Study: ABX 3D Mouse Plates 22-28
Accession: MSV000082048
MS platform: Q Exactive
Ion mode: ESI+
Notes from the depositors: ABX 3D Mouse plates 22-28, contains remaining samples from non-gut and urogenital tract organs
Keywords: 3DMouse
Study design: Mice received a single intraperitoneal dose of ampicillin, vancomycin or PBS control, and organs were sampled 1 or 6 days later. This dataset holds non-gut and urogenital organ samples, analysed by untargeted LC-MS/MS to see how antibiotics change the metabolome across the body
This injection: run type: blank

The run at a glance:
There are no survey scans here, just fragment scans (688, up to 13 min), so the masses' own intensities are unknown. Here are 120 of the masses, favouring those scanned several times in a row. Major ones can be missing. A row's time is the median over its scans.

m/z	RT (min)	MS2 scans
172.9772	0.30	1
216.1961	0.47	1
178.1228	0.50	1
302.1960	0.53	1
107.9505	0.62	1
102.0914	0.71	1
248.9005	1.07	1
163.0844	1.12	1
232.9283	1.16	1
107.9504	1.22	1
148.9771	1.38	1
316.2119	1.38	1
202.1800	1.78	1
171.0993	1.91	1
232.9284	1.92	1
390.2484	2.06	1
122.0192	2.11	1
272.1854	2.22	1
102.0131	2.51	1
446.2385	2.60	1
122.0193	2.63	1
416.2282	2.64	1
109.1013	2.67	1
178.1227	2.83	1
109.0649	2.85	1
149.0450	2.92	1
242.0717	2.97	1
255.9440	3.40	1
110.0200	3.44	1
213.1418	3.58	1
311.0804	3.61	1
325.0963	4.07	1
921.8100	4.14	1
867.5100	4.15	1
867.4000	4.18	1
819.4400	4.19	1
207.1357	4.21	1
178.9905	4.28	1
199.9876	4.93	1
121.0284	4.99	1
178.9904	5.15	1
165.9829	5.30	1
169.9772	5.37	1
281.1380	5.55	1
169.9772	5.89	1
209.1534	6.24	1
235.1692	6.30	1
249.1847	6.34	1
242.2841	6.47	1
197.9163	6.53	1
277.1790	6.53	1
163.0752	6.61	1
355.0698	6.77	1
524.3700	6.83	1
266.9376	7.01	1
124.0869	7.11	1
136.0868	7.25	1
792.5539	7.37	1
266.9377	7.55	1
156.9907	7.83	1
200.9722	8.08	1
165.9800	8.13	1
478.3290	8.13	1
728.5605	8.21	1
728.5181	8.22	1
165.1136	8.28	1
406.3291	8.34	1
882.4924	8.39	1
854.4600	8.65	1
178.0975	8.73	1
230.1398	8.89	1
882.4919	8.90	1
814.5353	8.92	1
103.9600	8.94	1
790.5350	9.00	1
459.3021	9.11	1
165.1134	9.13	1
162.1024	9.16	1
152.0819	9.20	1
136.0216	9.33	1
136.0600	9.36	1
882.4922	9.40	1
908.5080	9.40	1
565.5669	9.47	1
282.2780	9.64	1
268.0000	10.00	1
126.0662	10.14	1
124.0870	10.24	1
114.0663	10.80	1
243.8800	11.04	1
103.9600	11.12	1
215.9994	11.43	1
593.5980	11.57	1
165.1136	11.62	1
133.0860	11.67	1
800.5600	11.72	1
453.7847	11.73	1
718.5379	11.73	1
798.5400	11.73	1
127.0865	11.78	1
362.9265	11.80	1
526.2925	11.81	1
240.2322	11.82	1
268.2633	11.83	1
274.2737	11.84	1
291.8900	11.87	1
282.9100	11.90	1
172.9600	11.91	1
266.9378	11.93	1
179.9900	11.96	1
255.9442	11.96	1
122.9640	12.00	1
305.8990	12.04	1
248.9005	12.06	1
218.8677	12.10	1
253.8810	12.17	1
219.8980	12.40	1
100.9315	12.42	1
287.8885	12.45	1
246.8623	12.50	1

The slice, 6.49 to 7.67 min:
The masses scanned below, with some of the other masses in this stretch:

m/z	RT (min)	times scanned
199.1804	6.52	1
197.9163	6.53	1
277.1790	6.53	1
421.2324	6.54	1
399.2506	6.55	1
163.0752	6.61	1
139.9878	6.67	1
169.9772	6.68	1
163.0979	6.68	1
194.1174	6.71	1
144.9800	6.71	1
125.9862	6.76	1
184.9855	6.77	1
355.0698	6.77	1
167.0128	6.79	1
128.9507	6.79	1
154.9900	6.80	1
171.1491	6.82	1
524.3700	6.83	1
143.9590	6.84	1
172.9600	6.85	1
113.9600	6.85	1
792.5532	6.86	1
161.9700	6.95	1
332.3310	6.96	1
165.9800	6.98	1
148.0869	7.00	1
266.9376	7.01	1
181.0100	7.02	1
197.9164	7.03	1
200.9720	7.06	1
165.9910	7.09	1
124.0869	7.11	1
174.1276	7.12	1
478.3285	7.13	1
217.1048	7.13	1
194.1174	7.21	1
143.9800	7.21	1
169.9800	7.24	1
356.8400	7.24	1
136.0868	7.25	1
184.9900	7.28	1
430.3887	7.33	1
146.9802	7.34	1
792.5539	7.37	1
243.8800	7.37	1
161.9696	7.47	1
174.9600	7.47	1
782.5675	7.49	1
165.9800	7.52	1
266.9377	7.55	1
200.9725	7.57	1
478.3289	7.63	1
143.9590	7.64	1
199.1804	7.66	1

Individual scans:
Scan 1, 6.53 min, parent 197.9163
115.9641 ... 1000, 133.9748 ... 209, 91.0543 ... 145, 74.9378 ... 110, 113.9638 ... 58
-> Reads as inorganic or metal-containing ion.

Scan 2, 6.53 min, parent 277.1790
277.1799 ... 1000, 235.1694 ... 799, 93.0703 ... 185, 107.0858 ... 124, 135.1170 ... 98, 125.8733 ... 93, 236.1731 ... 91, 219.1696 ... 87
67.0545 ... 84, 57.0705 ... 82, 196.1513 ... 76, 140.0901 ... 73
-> Ion formula probably C17H25O3+.
Annotated peaks:
  m/z 57.0705 C4H9+
  m/z 67.0545 C5H7+
  m/z 93.0703 C7H9+
  m/z 107.0858 C8H11+
  m/z 135.1170 C10H15+
  m/z 235.1694 C15H23O2+ loss of C2H2O
  m/z 277.1799 C17H25O3+ precursor
Structure candidates for C17H24O3 [M+H]+, most likely first:
  (2-oxocyclohexyl) adamantane-1-carboxylate, O=C1CCCCC1OC(=O)C12CC3CC(CC(C3)C1)C2: 12%
  something else: 88%

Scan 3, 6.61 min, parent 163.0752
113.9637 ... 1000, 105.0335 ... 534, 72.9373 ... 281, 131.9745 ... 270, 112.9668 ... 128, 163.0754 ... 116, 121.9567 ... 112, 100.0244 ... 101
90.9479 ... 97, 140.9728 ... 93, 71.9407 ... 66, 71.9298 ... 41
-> The ion is C10H11O2+. Much of the strong signal is not assigned to this ion.

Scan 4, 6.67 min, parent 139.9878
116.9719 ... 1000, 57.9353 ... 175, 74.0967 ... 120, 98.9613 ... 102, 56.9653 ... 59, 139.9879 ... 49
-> Reads as inorganic or metal-containing ion. A better scan would help confirm this.

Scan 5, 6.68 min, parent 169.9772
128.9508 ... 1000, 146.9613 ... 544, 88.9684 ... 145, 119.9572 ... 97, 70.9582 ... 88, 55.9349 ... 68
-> Reads as inorganic or metal-containing ion.

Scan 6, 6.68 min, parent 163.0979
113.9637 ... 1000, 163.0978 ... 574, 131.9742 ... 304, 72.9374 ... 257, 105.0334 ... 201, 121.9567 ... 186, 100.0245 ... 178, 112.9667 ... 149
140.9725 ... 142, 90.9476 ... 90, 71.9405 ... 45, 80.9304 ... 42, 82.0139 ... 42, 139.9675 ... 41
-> Ion formula probably C8H11N4+. This spectrum alone may not be enough to confirm it. Much of the strong signal is not assigned to this ion.

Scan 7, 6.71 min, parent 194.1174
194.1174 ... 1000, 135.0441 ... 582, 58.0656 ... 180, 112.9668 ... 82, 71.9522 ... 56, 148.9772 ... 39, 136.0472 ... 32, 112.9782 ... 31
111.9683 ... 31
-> C11H16NO2+; most likely C11H16NO2 as [M]+. No structure assigned.
Annotated peaks:
  m/z 58.0656 C3H8N+
  m/z 135.0441 C8H7O2+ loss of C3H9N
  m/z 194.1174 C11H16NO2+ precursor
Structure candidates for C11H16NO2 [M]+, most likely first:
  (4-carboxyphenyl)methyl-trimethylazanium, C[N+](C)(C)Cc1ccc(C(=O)O)cc1: 48%
  (3-carboxyphenyl)methyl-trimethylazanium, C[N+](C)(C)Cc1cccc(C(=O)O)c1: 3%
  something else: 49%

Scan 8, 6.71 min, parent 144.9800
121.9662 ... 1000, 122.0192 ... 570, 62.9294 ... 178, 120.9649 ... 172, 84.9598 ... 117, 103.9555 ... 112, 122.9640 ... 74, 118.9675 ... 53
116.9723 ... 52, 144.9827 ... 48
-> Reads as inorganic or metal-containing ion.

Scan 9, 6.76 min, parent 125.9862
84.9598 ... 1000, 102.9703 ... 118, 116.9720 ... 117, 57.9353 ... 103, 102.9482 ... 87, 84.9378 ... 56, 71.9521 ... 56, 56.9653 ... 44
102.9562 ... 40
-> Reads as inorganic or metal-containing ion.

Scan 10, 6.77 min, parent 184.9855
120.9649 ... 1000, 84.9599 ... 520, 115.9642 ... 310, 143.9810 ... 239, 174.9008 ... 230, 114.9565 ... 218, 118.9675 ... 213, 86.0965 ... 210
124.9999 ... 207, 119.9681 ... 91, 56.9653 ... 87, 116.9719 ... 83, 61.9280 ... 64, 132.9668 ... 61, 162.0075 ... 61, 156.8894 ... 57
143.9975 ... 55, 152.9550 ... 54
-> Reads as inorganic or metal-containing ion.

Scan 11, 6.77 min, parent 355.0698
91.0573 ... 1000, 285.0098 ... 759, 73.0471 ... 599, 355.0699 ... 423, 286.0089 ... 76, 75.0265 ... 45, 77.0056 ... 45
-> Reads as siloxane background ion.

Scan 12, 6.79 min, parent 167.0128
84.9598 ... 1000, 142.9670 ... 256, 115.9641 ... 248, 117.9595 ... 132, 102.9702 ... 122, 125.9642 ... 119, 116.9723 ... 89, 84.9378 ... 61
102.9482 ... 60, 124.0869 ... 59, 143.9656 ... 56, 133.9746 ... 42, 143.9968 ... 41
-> Reads as inorganic or metal-containing ion.

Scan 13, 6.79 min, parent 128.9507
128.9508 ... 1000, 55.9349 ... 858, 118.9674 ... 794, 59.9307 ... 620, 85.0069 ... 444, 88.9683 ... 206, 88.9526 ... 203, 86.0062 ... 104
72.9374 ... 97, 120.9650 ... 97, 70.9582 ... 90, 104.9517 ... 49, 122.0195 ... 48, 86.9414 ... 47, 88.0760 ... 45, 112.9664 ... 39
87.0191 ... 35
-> Reads as inorganic or metal-containing ion.

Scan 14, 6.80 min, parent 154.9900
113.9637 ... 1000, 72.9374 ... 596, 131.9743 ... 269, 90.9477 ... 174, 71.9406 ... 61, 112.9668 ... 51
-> Reads as inorganic or metal-containing ion.

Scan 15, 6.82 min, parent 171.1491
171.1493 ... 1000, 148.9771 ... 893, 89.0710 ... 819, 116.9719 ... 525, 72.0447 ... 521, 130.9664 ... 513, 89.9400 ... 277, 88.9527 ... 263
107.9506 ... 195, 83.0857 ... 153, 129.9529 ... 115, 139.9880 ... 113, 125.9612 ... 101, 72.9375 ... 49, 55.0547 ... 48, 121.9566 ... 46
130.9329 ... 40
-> Ion formula probably C9H19N2O+. Much of the strong signal is not assigned to this ion.

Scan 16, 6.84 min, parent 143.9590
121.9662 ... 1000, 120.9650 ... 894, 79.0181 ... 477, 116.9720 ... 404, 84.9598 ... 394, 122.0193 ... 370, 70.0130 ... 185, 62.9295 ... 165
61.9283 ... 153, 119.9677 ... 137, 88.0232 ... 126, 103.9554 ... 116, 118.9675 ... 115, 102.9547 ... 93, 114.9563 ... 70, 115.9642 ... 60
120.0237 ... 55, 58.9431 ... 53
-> Reads as inorganic or metal-containing ion.

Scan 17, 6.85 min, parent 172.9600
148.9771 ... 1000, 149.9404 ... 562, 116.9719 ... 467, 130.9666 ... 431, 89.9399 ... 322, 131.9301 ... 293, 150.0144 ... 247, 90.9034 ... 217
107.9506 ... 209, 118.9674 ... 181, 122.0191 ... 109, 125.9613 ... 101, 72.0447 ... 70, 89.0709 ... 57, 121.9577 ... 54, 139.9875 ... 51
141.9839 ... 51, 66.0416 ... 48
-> Reads as inorganic or metal-containing ion.

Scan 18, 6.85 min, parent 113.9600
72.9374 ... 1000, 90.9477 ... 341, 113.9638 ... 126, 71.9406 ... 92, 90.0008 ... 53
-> Reads as inorganic or metal-containing ion.

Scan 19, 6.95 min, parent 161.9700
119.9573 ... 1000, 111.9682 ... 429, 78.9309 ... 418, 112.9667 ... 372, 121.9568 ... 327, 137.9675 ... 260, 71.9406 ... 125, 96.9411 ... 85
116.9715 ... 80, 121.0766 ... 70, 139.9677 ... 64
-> Reads as inorganic or metal-containing ion.

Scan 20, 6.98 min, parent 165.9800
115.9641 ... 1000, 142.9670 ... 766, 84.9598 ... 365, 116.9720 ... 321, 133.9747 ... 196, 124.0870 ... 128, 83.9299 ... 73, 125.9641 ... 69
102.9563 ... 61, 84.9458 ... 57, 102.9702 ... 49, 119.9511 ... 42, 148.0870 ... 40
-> Reads as inorganic or metal-containing ion.

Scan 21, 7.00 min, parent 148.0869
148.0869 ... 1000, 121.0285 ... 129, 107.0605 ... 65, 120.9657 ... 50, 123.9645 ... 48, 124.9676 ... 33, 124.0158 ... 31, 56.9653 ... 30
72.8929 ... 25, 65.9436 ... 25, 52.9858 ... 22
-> Ion formula probably C8H10N3+.

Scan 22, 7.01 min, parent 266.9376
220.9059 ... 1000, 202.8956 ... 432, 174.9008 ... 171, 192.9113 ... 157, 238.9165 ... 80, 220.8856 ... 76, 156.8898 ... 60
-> Reads as inorganic or metal-containing ion.

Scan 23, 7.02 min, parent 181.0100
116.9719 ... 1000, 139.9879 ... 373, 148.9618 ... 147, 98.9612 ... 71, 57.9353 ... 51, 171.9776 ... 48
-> Reads as inorganic or metal-containing ion.

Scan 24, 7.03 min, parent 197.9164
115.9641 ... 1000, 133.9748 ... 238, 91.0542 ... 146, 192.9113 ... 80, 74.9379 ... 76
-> Reads as inorganic or metal-containing ion.

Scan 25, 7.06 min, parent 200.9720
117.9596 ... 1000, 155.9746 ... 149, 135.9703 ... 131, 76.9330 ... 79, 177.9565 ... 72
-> Reads as inorganic or metal-containing ion.

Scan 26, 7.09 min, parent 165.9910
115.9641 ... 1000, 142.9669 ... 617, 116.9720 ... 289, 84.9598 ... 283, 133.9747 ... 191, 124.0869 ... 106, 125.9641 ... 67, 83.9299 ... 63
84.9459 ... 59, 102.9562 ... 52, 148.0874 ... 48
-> Reads as inorganic or metal-containing ion.

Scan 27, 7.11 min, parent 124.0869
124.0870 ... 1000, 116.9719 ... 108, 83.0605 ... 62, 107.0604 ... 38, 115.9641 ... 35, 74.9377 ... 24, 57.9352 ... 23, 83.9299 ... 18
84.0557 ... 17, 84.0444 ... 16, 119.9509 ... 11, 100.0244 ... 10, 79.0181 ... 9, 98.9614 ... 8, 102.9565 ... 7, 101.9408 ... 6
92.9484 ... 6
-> The ion is C6H10N3+.

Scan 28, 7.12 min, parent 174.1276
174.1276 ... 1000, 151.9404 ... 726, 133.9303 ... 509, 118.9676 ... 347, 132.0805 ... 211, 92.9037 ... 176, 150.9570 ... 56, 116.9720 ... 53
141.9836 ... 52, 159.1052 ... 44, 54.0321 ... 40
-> Ion formula probably C12H16N+. A better scan would help confirm this. Much of the strong signal is not assigned to this ion.

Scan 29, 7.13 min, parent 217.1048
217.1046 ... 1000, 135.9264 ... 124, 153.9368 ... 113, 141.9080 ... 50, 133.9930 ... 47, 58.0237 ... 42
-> Reads as inorganic or metal-containing ion. A better scan would help confirm this.

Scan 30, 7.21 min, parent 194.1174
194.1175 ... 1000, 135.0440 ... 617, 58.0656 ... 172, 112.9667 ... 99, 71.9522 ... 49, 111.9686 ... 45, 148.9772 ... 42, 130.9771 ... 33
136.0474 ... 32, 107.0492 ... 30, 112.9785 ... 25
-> [M]+ of C11H16NO2; best candidate, uncertain: (4-carboxyphenyl)methyl-trimethylazanium, C[N+](C)(C)Cc1ccc(C(=O)O)cc1.
Annotated peaks:
  m/z 58.0656 C3H8N+
  m/z 107.0492 C7H7O+ loss of C4H9NO
  m/z 135.0440 C8H7O2+ loss of C3H9N
  m/z 194.1175 C11H16NO2+ precursor
Structure candidates for C11H16NO2 [M]+, most likely first:
  (4-carboxyphenyl)methyl-trimethylazanium, C[N+](C)(C)Cc1ccc(C(=O)O)cc1: 53%
  something else: 47%

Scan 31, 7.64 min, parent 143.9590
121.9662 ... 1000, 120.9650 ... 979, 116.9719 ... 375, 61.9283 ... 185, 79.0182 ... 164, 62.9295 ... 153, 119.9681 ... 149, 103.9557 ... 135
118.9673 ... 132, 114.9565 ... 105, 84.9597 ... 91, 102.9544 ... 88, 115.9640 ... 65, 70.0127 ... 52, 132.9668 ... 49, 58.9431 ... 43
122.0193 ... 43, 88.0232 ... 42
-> Reads as inorganic or metal-containing ion.

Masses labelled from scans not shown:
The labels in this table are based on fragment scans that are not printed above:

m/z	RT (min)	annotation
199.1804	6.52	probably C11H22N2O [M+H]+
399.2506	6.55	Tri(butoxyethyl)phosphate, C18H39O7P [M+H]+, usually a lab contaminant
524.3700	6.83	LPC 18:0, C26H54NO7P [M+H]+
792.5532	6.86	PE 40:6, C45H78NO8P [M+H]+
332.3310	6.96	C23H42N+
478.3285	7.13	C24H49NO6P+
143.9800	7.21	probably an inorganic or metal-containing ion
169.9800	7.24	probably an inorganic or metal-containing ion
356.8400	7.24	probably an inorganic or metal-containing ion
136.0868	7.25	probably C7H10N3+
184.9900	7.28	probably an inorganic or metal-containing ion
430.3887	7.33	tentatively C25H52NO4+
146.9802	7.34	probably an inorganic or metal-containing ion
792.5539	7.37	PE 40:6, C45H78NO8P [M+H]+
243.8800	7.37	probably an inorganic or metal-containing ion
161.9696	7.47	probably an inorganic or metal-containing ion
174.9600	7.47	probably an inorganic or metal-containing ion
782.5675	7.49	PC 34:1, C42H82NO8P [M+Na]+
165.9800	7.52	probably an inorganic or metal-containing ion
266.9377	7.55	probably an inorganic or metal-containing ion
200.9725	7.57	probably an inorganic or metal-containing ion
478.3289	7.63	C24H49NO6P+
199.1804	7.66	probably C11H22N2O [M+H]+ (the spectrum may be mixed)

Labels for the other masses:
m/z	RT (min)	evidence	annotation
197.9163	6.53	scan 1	probably an inorganic or metal-containing ion
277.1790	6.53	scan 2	tentatively C17H25O3+
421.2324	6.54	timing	probably [M+Na]+ of the molecule that gives 399.2506 (Tri(butoxyethyl)phosphate), usually a lab contaminant
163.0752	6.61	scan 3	probably C10H11O2+ (the spectrum may be mixed)
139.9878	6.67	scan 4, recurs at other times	probably an inorganic or metal-containing ion (perhaps background, or a peak's tail)
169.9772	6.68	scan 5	probably an inorganic or metal-containing ion
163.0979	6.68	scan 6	tentatively C8H11N4+ (the spectrum may be mixed)
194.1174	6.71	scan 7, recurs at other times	probably C11H16NO2 [M]+ (perhaps background, or a peak's tail)
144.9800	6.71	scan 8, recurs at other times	probably an inorganic or metal-containing ion (perhaps background, or a peak's tail)
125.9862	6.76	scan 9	probably an inorganic or metal-containing ion
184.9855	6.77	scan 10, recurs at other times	probably an inorganic or metal-containing ion (perhaps background, or a peak's tail)
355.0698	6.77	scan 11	probably a siloxane background ion
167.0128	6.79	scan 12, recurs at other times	probably an inorganic or metal-containing ion (perhaps background, or a peak's tail)
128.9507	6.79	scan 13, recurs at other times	probably an inorganic or metal-containing ion (perhaps background, or a peak's tail)
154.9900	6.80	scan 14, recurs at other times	probably an inorganic or metal-containing ion (perhaps background, or a peak's tail)
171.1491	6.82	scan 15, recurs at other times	tentatively C9H19N2O+ (the spectrum may be mixed) (perhaps background, or a peak's tail)
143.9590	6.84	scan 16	probably an inorganic or metal-containing ion
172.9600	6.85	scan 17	probably an inorganic or metal-containing ion
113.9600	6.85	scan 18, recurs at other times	probably an inorganic or metal-containing ion (perhaps background, or a peak's tail)
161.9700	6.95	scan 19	probably an inorganic or metal-containing ion
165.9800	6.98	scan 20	probably an inorganic or metal-containing ion
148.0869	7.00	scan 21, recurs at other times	tentatively C8H10N3+ (perhaps background, or a peak's tail)
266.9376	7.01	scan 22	probably an inorganic or metal-containing ion
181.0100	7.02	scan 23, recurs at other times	probably an inorganic or metal-containing ion (perhaps background, or a peak's tail)
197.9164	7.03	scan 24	probably an inorganic or metal-containing ion
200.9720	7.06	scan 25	probably an inorganic or metal-containing ion
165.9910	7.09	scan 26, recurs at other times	probably an inorganic or metal-containing ion (perhaps background, or a peak's tail)
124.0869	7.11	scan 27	probably C6H10N3+
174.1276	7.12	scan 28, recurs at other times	tentatively C12H16N+ (the spectrum may be mixed) (perhaps background, or a peak's tail)
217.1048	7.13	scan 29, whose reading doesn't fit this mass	not assigned
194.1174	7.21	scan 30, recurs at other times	tentatively (4-carboxyphenyl)methyl-trimethylazanium, C11H16NO2 [M]+, usually a lab contaminant (perhaps background, or a peak's tail)
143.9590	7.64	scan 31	probably an inorganic or metal-containing ion

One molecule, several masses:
- At 6.55 min, 2 masses probably come from one molecule, Tri(butoxyethyl)phosphate (C18H39O7P), usually a lab contaminant: 399.2506 [M+H]+ and 421.2324 [M+Na]+.